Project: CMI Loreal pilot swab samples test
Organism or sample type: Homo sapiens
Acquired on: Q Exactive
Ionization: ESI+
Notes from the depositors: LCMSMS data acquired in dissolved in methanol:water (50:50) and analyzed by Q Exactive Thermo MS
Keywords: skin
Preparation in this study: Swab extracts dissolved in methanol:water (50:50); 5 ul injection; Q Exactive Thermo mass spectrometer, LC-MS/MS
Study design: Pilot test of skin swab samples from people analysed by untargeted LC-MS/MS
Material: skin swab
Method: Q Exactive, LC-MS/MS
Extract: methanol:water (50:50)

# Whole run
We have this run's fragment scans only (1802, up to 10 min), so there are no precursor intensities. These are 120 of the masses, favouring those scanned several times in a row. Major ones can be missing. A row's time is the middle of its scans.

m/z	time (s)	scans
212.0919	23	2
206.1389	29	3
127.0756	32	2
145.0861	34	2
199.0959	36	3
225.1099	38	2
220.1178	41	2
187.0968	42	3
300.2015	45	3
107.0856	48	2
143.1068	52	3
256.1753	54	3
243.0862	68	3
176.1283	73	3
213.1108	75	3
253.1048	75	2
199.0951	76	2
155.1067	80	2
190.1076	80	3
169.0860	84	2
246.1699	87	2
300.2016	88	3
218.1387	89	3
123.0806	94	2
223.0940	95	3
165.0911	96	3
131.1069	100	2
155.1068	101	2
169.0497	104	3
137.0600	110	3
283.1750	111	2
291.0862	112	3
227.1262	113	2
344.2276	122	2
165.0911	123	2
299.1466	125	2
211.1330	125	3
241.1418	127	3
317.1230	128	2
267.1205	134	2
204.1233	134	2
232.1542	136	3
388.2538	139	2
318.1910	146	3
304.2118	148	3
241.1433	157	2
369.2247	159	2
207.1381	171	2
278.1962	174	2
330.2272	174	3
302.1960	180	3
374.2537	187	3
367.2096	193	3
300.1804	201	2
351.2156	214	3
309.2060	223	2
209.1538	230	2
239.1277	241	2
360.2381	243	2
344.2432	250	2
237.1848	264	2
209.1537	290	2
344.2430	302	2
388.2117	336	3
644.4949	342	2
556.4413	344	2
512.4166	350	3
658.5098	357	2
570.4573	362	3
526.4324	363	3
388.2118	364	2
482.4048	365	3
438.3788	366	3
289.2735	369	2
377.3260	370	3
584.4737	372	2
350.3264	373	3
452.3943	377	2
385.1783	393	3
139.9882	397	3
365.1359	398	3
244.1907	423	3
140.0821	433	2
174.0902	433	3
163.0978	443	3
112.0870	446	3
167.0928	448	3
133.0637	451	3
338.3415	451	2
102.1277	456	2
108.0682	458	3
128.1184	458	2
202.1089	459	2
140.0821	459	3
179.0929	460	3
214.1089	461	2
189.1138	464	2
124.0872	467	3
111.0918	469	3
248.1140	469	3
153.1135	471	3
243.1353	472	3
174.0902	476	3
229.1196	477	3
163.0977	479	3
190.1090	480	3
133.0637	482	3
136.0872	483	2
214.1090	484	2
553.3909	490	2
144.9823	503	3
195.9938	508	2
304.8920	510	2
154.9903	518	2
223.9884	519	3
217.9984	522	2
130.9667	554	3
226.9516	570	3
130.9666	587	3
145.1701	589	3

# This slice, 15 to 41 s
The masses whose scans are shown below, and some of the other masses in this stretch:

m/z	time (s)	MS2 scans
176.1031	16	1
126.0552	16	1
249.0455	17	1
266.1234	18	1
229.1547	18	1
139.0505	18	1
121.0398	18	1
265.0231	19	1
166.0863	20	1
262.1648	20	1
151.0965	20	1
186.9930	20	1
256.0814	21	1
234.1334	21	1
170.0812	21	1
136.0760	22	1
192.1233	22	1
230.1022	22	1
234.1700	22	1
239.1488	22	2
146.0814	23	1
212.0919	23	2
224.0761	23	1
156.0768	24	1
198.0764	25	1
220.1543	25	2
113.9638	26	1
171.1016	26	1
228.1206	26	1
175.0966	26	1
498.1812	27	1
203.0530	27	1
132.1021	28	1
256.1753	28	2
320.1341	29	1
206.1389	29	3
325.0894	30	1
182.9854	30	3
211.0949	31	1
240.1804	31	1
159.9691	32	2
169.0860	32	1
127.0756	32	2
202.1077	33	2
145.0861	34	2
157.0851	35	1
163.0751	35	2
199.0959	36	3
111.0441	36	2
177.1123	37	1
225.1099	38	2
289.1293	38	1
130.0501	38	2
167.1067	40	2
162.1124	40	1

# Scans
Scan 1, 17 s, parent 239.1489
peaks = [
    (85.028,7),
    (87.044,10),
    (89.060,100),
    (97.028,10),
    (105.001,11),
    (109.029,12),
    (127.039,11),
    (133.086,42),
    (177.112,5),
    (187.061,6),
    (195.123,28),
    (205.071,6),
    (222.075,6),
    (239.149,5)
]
Likely pentaethylene glycol, OCCOCCOCCOCCOCCO (C10H22O6, [M+H]+). Class: Organooxygen compounds.
Chance of each structure for C10H22O6 [M+H]+:
  pentaethylene glycol, OCCOCCOCCOCCOCCO (0.75)
  none of these (0.25)
Assigned peaks:
  85.028 = C4H5O2+
  87.044 = C4H7O2+
  89.060 = C4H9O2+ (piece *CCOCCO)
  97.028 = C5H5O2+
  109.029 = C6H5O2+
  127.039 = C6H7O3+
  133.086 = C6H13O3+ (piece *CCOCCOCCO)
  177.112 = C8H17O4+ (piece *CCOCCOCCOCCO)
  195.123 = C8H19O5+ (C2H4O lost)
  239.149 = precursor

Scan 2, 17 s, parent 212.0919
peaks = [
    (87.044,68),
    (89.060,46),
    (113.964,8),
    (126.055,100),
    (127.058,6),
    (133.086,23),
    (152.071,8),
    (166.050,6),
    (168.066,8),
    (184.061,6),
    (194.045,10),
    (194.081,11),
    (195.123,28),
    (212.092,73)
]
Composition C10H14NO4+; not identified further.
Assigned peaks:
  87.044 = C4H7O2+ (C6H7NO2 lost)
  89.060 = C4H9O2+ (C6H5NO2 lost)
  126.055 = C6H8NO2+ (C4H6O2 lost)
  152.071 = C8H10NO2+ (C2H4O2 lost)
  166.050 = C8H8NO3+ (C2H6O lost)
  168.066 = C8H10NO3+ (C2H4O lost)
  184.061 = C8H10NO4+ (C2H4 lost)
  194.081 = C10H12NO3+ (H2O lost)
  212.092 = precursor

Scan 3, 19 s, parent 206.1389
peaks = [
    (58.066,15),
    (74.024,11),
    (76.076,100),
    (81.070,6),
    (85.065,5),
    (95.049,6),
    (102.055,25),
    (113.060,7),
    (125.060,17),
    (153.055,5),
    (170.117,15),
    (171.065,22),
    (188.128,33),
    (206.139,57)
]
[M+H]+ of C9H19NO4. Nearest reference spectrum Dexpanthenol, CC(C)(CO)C(O)C(=O)NCCCO; the fit is partial, so an isomer is as likely.
Assigned peaks:
  58.066 = C3H8N+ (C6H12O4 lost)
  74.024 = C2H4NO2+ (C7H16O2 lost)
  76.076 = C3H10NO+ (C6H10O3 lost)
  85.065 = C5H9O+ (C4H11NO3 lost)
  95.049 = C6H7O+
  102.055 = C4H8NO2+ (C5H12O2 lost)
  113.060 = C6H9O2+
  170.117 = C9H16NO2+ (2 H2O lost)
  188.128 = C9H18NO3+ (H2O lost)
  206.139 = precursor

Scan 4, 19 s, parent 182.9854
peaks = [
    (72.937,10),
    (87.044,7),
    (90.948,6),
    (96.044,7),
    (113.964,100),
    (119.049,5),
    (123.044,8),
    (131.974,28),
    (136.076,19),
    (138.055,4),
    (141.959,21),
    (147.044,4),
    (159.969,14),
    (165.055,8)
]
Likely iron adduct ion: FeC5H7N2O2+.

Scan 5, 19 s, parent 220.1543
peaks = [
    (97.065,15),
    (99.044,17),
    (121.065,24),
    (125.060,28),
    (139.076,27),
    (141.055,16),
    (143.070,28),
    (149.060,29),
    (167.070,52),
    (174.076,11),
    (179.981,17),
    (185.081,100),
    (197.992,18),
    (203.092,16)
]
C10H22NO4+; most likely C10H18O4 as [M+NH4]+. No structure assigned. Some main peaks are unassigned, so the spectrum may be mixed.

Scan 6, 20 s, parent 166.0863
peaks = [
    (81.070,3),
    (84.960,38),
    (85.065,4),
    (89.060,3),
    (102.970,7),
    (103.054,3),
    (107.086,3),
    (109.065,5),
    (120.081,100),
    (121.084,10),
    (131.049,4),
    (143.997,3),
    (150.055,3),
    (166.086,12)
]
Likely Phenylalanine, NC(Cc1ccccc1)C(=O)O (C9H11NO2, [M+H]+).
Chance of each structure for C9H11NO2 [M+H]+:
  Phenylalanine, NC(Cc1ccccc1)C(=O)O (0.82)
  none of these (0.18)
Assigned peaks:
  109.065 = C7H9O+ (C2H3NO lost)
  120.081 = C8H10N+ phenylalanine immonium
  166.086 = precursor

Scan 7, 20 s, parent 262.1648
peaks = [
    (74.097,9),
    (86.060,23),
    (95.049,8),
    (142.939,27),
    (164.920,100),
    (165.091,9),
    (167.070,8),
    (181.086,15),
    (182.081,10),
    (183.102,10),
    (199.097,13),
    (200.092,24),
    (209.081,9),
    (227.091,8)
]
Tentative composition C12H24NO5+. This spectrum alone may not be enough to confirm it. Some main peaks are unassigned, so the spectrum may be mixed.

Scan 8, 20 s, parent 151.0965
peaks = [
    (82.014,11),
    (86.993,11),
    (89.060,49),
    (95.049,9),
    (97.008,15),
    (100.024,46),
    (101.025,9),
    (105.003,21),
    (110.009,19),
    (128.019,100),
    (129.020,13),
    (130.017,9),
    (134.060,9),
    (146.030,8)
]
Composition C6H15O4+; not identified further. Some main peaks are unassigned, so the spectrum may be mixed.

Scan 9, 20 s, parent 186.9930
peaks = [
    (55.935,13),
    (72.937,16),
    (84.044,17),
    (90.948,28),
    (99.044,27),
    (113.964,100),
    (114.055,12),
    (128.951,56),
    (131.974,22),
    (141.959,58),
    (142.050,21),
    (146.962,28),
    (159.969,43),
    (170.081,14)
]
Likely inorganic or metal-containing ion.

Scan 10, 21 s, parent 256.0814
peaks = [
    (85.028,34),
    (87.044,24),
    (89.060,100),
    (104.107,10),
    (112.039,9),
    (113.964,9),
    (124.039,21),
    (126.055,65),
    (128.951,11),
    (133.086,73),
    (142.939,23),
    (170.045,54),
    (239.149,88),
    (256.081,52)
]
Tentative composition C11H14NO6+.
Chance of each structure for C11H13NO6 [M+H]+:
  Diroximel, COC(=O)C=CC(=O)OCCN1C(=O)CCC1=O (0.25)
  ribosylnicotinic acid, O=C([O-])c1ccc[n+](C2OC(CO)C(O)C2O)c1 (0.03)
  none of these (0.72)
Assigned peaks:
  85.028 = C4H5O2+ (C7H9NO4 lost)
  87.044 = C4H7O2+ (C7H7NO4 lost)
  89.060 = C4H9O2+ (C7H5NO4 lost)
  112.039 = C5H6NO2+ (C6H8O4 lost)
  124.039 = C6H6NO2+ (C5H8O4 lost)
  126.055 = C6H8NO2+ (C5H6O4 lost)
  170.045 = C7H8NO4+ (C4H6O2 lost)
  256.081 = precursor

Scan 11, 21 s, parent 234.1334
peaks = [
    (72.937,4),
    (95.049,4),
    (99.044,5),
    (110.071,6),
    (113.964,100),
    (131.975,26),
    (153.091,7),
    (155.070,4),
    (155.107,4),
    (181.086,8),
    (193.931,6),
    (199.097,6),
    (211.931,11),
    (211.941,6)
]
Tentative composition C10H20NO5+. This spectrum alone may not be enough to confirm it. Some main peaks are unassigned, so the spectrum may be mixed.

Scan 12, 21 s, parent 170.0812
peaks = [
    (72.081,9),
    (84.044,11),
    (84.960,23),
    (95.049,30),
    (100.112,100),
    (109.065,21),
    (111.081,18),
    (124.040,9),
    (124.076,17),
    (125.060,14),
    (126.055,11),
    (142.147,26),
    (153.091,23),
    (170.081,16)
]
Composition C8H12NO3+; not identified further. Some main peaks are unassigned, so the spectrum may be mixed.

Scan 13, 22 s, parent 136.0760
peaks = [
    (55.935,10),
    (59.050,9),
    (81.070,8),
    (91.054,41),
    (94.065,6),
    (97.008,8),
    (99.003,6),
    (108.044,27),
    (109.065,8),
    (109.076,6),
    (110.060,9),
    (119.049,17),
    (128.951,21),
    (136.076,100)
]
Composition C8H10NO+; not identified further.
Assigned peaks:
  59.050 = C3H7O+ (C5H3N lost)
  81.070 = C6H9+ (C2HNO lost)
  91.054 = C7H7+ (CH3NO lost)
  94.065 = C6H8N+ (C2H2O lost)
  108.044 = C6H6NO+ (C2H4 lost)
  109.065 = C7H9O+ (HCN lost)
  110.060 = C6H8NO+ (C2H2 lost)
  119.049 = C8H7O+ (NH3 lost)
  136.076 = precursor

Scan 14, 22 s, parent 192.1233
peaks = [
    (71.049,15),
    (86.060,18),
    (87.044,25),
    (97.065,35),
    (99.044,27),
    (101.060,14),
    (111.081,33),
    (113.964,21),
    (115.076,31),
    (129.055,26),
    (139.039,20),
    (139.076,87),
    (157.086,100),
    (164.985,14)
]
C8H18NO4+; most likely C8H14O4 as [M+NH4]+. No structure assigned.
Assigned peaks:
  71.049 = C4H7O+ (C4H11NO3 lost)
  87.044 = C4H7O2+ (C4H11NO2 lost)
  97.065 = C6H9O+
  99.044 = C5H7O2+
  101.060 = C5H9O2+ (C3H9NO2 lost)
  111.081 = C7H11O+
  115.076 = C6H11O2+ (C2H7NO2 lost)
  129.055 = C6H9O3+
  139.076 = C8H11O2+ (2 H2O + NH3 lost)
  157.086 = C8H13O3+ (H2O + NH3 lost)

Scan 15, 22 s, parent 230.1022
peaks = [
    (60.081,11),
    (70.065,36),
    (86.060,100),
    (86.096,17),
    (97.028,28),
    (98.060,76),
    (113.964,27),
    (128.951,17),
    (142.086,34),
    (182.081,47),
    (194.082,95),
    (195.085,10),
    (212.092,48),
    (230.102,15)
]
Composition C10H16NO5+; not identified further.
Assigned peaks:
  60.081 = C3H10N+ (C7H6O5 lost)
  70.065 = C4H8N+ (C6H8O5 lost)
  86.060 = C4H8NO+ (C6H8O4 lost)
  86.096 = C5H12N+ (C5H4O5 lost)
  97.028 = C5H5O2+ (C5H11NO3 lost)
  98.060 = C5H8NO+ (C5H8O4 lost)
  142.086 = C7H12NO2+ (C3H4O3 lost)
  182.081 = C9H12NO3+ (CH4O2 lost)
  194.082 = C10H12NO3+ (2 H2O lost)
  212.092 = C10H14NO4+ (H2O lost)
  230.102 = precursor

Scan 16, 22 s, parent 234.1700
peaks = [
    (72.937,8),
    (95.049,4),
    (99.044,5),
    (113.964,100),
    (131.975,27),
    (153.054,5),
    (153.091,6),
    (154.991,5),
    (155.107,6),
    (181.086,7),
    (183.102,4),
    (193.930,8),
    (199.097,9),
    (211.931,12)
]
Tentative composition C11H24NO4+. This spectrum alone may not be enough to confirm it. Some main peaks are unassigned, so the spectrum may be mixed.

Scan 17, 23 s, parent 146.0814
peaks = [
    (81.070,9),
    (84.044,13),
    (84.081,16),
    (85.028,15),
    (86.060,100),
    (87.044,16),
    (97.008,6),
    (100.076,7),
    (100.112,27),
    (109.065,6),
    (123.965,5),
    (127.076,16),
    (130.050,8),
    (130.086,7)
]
Likely 4-acetamidobutanoate, CC(=O)NCCCC(=O)O (C6H11NO3, [M+H]+).
Chance of each structure for C6H11NO3 [M+H]+:
  4-acetamidobutanoate, CC(=O)NCCCC(=O)O (0.78)
  none of these (0.22)
Assigned peaks:
  84.044 = C4H6NO+ (C2H6O2 lost)
  84.081 = C5H10N+ (CH2O3 lost)
  85.028 = C4H5O2+ (C2H7NO lost)
  86.060 = C4H8NO+ (piece *CCNC(C)=O)
  87.044 = C4H7O2+ (piece *CCCC(=O)O)
  100.076 = C5H10NO+ (CH2O2 lost)
  130.050 = C5H8NO3+ (CH4 lost)

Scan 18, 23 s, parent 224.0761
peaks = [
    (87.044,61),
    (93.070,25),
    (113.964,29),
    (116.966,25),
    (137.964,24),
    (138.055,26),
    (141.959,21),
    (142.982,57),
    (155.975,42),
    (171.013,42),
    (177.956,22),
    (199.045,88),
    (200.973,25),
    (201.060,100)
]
Small ions: 138.055 C7H8NO2+, 87.044 C4H7O2+.

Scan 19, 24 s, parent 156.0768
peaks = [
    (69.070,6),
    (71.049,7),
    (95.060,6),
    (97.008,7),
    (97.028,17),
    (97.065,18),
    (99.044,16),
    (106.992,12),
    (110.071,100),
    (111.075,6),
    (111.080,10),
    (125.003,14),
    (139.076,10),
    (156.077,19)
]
Likely histidine, NC(Cc1c[nH]cn1)C(=O)O (C6H9N3O2, [M+H]+). Class: Carboxylic acids and derivatives.
Chance of each structure for C6H9N3O2 [M+H]+:
  histidine, NC(Cc1c[nH]cn1)C(=O)O (0.75)
  2-(2-amino-1H-imidazol-5-yl)propanoic acid, CC(C(=O)O)c1cnc(N)[nH]1 (0.04)
  none of these (0.21)
Assigned peaks:
  69.070 = C5H9+ (CHN3O2 lost)
  71.049 = C4H7O+ (C2H3N3O lost)
  95.060 = C5H7N2+ (CH3NO2 lost)
  97.028 = C5H5O2+ (CH5N3 lost)
  99.044 = C5H7O2+ (CH3N3 lost)
  110.071 = C5H8N3+ histidine immonium
  156.077 = precursor

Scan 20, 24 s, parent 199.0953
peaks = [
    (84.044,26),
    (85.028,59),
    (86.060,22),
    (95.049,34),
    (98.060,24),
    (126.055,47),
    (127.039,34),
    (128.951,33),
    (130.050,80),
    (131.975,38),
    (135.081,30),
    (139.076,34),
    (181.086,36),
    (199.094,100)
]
Mass differences fit H2O to 181.086. Small ions: 139.076 C8H11O2+, 135.081 C9H11O+, 130.050 C5H8NO3+, 127.039 C6H7O3+, 126.055 C6H8NO2+, 95.049 C6H7O+, 85.028 C4H5O2+.

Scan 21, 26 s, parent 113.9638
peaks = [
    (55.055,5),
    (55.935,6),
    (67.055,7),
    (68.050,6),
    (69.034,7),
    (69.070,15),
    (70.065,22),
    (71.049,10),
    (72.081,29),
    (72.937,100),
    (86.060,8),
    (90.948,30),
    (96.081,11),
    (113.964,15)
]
Likely iron adduct ion: FeC2H4NO+.

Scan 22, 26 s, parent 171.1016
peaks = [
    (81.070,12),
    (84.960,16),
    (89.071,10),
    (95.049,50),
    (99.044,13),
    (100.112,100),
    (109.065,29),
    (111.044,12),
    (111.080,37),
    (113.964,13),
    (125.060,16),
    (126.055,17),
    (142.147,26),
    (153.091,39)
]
C9H15O3+; most likely C9H14O3 as [M+H]+. No structure assigned.
Chance of each structure for C9H14O3 [M+H]+:
  4-hydroxybut-2-enyl 2-methylbut-2-enoate, CC=C(C)C(=O)OCC=CCO (0.11)
  4-hydroxybut-2-enyl 3-methylbut-2-enoate, CC(C)=CC(=O)OCC=CCO (0.05)
  none of these (0.84)
Assigned peaks:
  81.070 = C6H9+ (C3H6O3 lost)
  95.049 = C6H7O+ (C3H8O2 lost)
  99.044 = C5H7O2+ (C4H8O lost)
  109.065 = C7H9O+ (C2H6O2 lost)
  111.044 = C6H7O2+ (C3H8O lost)
  111.080 = C7H11O+ (C2H4O2 lost)
  125.060 = C7H9O2+ (C2H6O lost)
  153.091 = C9H13O2+ (H2O lost)

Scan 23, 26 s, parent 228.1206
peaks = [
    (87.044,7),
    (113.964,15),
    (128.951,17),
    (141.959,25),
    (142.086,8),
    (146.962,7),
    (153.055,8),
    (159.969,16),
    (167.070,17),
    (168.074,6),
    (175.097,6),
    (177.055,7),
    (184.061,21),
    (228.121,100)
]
Appears at about the same time as scan 3, and together they fit one molecule, C9H19NO4, as [M+H]+ there and [M+Na]+ here. That would make the ion C9H19NNaO4+.

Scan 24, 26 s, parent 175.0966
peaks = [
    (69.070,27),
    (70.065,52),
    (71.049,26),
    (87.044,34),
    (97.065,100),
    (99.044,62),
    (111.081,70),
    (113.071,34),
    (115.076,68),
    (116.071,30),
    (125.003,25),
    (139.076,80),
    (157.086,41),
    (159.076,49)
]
Appears at about the same time as scan 14, and the two masses fit one molecule, C8H14O4, as [M+NH4]+ there and [M+H]+ here. From this scan alone: Mass differences fit H2O to 157.086, 2 H2O to 139.076, C2H4O2 to 115.076, CH2O2 + H2O to 111.081. Small ions: 159.076 C6H11N2O3+, 157.086 C8H13O3+, 116.071 C5H10NO2+, 115.076 C6H11O2+, 113.071 C5H9N2O+, 111.081 C7H11O+, 99.044 C5H7O2+, 97.065 C6H9O+, 87.044 C4H7O2+, 71.049 C4H7O+, 70.065 C4H8N+, 69.070 C5H9+.

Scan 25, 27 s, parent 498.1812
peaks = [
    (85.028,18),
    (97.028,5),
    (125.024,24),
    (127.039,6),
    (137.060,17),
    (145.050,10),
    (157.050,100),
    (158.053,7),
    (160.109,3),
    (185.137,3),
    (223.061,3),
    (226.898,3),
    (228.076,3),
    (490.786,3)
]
C19H32NO14+; most likely C19H28O14 as [M+NH4]+. No structure assigned.
Chance of each structure for C19H28O14 [M+NH4]+:
  COc1cc(OC2OC(COC3OC(CO)C(O)C(O)C3O)C(O)C(O)C2O)cc(O)c1O (in silico) (0.09)
  COc1c(O)cc(OC2OC(COC3OC(CO)C(O)C(O)C3O)C(O)C(O)C2O)cc1O (in silico) (0.04)
  none of these (0.87)
Assigned peaks:
  85.028 = C4H5O2+
  97.028 = C5H5O2+
  125.024 = C6H5O3+
  127.039 = C6H7O3+
  137.060 = C8H9O2+
  145.050 = C6H9O4+
  157.050 = C7H9O4+

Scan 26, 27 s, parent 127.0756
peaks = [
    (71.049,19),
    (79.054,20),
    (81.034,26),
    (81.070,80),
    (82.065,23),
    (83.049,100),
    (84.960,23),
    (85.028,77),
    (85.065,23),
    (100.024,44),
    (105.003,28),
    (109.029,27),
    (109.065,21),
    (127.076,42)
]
C7H11O2+; most likely C7H10O2 as [M+H]+. No structure assigned.
Assigned peaks:
  71.049 = C4H7O+ (C3H4O lost)
  79.054 = C6H7+ (CH4O2 lost)
  81.034 = C5H5O+ (C2H6O lost)
  81.070 = C6H9+ (CH2O2 lost)
  83.049 = C5H7O+ (C2H4O lost)
  85.028 = C4H5O2+ (C3H6 lost)
  85.065 = C5H9O+ (C2H2O lost)
  109.065 = C7H9O+ (H2O lost)
  127.076 = precursor

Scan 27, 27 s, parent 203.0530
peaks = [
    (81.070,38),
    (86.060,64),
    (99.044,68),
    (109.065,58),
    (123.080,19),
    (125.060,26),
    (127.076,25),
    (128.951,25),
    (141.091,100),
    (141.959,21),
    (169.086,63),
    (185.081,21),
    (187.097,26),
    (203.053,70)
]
Small ions: 99.044 C5H7O2+.

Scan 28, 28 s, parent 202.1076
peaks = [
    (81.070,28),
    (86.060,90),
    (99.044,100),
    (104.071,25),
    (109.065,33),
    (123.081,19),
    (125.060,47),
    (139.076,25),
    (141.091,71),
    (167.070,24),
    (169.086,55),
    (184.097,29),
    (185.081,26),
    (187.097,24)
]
Tentative composition C9H16NO4+.
Assigned peaks:
  81.070 = C6H9+ (C3H7NO4 lost)
  86.060 = C4H8NO+ (C5H8O3 lost)
  99.044 = C5H7O2+ (C4H9NO2 lost)
  104.071 = C4H10NO2+ (C5H6O2 lost)
  109.065 = C7H9O+ (C2H7NO3 lost)
  123.081 = C8H11O+ (CH5NO3 lost)
  125.060 = C7H9O2+ (C2H7NO2 lost)
  139.076 = C8H11O2+ (CH5NO2 lost)
  141.091 = C8H13O2+ (CH3NO2 lost)
  167.070 = C9H11O3+ (H2O + NH3 lost)
  184.097 = C9H14NO3+ (H2O lost)
  185.081 = C9H13O4+ (NH3 lost)

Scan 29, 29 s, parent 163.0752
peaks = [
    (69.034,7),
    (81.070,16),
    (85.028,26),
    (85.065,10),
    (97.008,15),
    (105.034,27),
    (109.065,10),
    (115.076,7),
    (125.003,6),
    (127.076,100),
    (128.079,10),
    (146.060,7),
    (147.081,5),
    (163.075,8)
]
Tentative composition C10H11O2+.

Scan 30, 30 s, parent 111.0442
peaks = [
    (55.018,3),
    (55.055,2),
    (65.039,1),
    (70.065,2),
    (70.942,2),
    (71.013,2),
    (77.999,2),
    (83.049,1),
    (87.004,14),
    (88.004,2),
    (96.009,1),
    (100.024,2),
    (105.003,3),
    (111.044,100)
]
Small ions: 83.049 C5H7O+, 71.013 C3H3O2+, 65.039 C5H5+, 55.055 C4H7+, 55.018 C3H3O+.

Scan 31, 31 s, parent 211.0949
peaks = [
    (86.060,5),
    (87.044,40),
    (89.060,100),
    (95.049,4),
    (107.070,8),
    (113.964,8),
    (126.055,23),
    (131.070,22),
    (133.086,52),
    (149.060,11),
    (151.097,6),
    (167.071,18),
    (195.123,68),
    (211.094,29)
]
Small ions: 167.071 C9H11O3+, 133.086 C6H13O3+, 131.070 C6H11O3+, 107.070 C4H11O3+, 89.060 C4H9O2+, 87.044 C4H7O2+, 86.060 C4H8NO+.

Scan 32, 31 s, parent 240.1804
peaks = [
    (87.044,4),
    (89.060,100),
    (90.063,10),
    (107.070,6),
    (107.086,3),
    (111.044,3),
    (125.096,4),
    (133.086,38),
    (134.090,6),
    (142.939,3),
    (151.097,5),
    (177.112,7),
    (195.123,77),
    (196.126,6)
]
Likely 3,6,9,12-Tetraoxatetradecan-1-ol, CCOCCOCCOCCOCCO (C10H22O5, [M+NH4]+).
Chance of each structure for C10H22O5 [M+NH4]+:
  3,6,9,12-Tetraoxatetradecan-1-ol, CCOCCOCCOCCOCCO (0.72)
  none of these (0.28)
Assigned peaks:
  89.060 = C4H9O2+
  107.070 = C4H11O3+ (piece *OCCOCCO)
  125.096 = C8H13O+
  151.097 = C6H15O4+ (piece *OCCOCCOCCO)
  177.112 = C8H17O4+
  195.123 = C8H19O5+ (C2H7N lost)

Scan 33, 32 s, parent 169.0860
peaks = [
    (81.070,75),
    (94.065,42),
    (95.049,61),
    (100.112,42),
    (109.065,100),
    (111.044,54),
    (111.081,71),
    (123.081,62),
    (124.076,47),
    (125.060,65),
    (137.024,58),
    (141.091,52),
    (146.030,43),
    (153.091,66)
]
Mass differences fit CO to 141.091, CH2O2 to 123.081, C2H4O2 to 109.065. Small ions: 153.091 C9H13O2+, 141.091 C8H13O2+, 125.060 C7H9O2+, 124.076 C7H10NO+, 123.081 C8H11O+, 111.081 C7H11O+, 111.044 C6H7O2+, 109.065 C7H9O+, 95.049 C6H7O+, 94.065 C6H8N+, 81.070 C6H9+.

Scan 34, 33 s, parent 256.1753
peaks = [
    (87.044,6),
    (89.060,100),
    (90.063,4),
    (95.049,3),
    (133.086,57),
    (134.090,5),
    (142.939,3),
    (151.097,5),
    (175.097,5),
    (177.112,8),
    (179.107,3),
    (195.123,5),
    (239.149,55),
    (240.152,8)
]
Likely pentaethylene glycol, OCCOCCOCCOCCOCCO (C10H22O6, [M+NH4]+). Class: Organooxygen compounds.
Chance of each structure for C10H22O6 [M+NH4]+:
  pentaethylene glycol, OCCOCCOCCOCCOCCO (0.89)
  none of these (0.11)
Assigned peaks:
  87.044 = C4H7O2+
  89.060 = C4H9O2+ (piece *CCOCCO)
  133.086 = C6H13O3+ (piece *CCOCCOCCO)
  151.097 = C6H15O4+ (piece *OCCOCCOCCO)
  175.097 = C8H15O4+
  177.112 = C8H17O4+ (piece *CCOCCOCCOCCO)
  195.123 = C8H19O5+ (piece *OCCOCCOCCOCCO)
  239.149 = C10H23O6+ (NH3 lost)

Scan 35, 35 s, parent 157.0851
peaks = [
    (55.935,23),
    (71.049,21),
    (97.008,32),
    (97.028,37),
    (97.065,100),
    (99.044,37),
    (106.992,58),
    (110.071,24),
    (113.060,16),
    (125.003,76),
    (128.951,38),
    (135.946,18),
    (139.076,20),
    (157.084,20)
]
Mass differences fit H2O to 139.076, C2H4O2 to 97.065. Small ions: 139.076 C8H11O2+, 113.060 C6H9O2+, 110.071 C5H8N3+, 99.044 C5H7O2+, 97.065 C6H9O+, 97.028 C5H5O2+, 71.049 C4H7O+.

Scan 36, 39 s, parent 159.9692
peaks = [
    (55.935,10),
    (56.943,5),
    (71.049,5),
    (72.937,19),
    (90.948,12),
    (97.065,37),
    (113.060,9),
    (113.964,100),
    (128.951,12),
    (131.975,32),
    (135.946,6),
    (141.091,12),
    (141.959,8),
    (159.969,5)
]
Likely inorganic or metal-containing ion.

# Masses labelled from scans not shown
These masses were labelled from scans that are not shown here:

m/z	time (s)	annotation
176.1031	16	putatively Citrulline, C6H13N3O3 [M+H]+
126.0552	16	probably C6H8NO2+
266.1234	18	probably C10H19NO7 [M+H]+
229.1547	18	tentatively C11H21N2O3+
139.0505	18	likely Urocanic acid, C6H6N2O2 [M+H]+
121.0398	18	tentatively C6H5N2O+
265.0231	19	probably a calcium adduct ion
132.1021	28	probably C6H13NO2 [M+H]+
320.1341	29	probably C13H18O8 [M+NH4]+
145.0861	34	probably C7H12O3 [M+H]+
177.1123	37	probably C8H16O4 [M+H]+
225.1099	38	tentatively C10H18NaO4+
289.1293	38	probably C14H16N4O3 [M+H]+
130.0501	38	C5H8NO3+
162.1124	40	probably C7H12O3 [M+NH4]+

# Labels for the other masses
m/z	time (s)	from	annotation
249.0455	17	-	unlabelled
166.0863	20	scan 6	likely Phenylalanine, C9H11NO2 [M+H]+
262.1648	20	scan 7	tentatively C12H24NO5+ (the spectrum may be mixed)
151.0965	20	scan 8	probably C6H15O4+ (the spectrum may be mixed)
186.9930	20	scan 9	probably an inorganic or metal-containing ion
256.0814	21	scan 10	tentatively C11H14NO6+
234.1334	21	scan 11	tentatively C10H20NO5+ (the spectrum may be mixed)
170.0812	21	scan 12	probably C8H12NO3+ (the spectrum may be mixed)
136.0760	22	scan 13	C8H10NO+
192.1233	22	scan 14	probably C8H14O4 [M+NH4]+
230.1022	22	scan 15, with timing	probably [M+H-2H2O]+ of the molecule that gives 266.1234 (C10H19NO7)
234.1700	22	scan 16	tentatively C11H24NO4+ (the spectrum may be mixed)
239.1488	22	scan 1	likely pentaethylene glycol, C10H22O6 [M+H]+, usually a lab contaminant
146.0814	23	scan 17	likely 4-acetamidobutanoate, C6H11NO3 [M+H]+
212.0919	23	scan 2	C10H14NO4+
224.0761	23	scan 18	unlabelled
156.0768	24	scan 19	likely histidine, C6H9N3O2 [M+H]+
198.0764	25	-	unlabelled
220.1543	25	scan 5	probably C10H18O4 [M+NH4]+ (the spectrum may be mixed)
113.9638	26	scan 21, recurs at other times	probably an iron adduct ion (perhaps background, or a peak's tail)
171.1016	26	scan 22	probably C9H14O3 [M+H]+
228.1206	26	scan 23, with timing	probably [M+Na]+ of the molecule that gives 206.1389 (tentatively Dexpanthenol or an isomer)
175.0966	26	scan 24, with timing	probably [M+H]+ of the molecule that gives 192.1233 (C8H14O4)
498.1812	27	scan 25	probably C19H28O14 [M+NH4]+
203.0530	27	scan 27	unlabelled
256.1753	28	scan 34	likely pentaethylene glycol, C10H22O6 [M+NH4]+, usually a lab contaminant
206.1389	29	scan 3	tentatively Dexpanthenol or an isomer, C9H19NO4 [M+H]+
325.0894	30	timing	probably [M+Na]+ of the molecule that gives 320.1341 (C13H18O8)
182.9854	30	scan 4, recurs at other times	probably an iron adduct ion (perhaps background, or a peak's tail)
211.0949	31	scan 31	unlabelled
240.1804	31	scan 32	likely 3,6,9,12-Tetraoxatetradecan-1-ol, C10H22O5 [M+NH4]+, usually a lab contaminant
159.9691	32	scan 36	probably an inorganic or metal-containing ion
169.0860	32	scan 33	unlabelled
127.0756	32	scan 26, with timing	probably [M+H-H2O]+ of the molecule that gives 145.0861 (C7H12O3)
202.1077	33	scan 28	tentatively C9H16NO4+
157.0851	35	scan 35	unlabelled
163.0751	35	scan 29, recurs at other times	tentatively C10H11O2+ (perhaps background, or a peak's tail)
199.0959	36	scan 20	unlabelled
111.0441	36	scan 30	unlabelled
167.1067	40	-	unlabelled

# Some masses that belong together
- At 18 s, 2 masses probably come from one molecule, C10H19NO7: 266.1234 [M+H]+ and 230.1022 [M+H-2H2O]+.
- At 22 s, 2 masses probably come from one molecule, C8H14O4: 192.1233 [M+NH4]+ and 175.0966 [M+H]+.
- At 29 s, 2 masses probably come from one molecule, C13H18O8: 320.1341 [M+NH4]+ and 325.0894 [M+Na]+.
- At 29 s, 2 masses probably come from one molecule, tentatively Dexpanthenol or an isomer (C9H19NO4): 206.1389 [M+H]+ and 228.1206 [M+Na]+.
- At 34 s, 2 masses probably come from one molecule, C7H12O3: 145.0861 [M+H]+ and 127.0756 [M+H-H2O]+.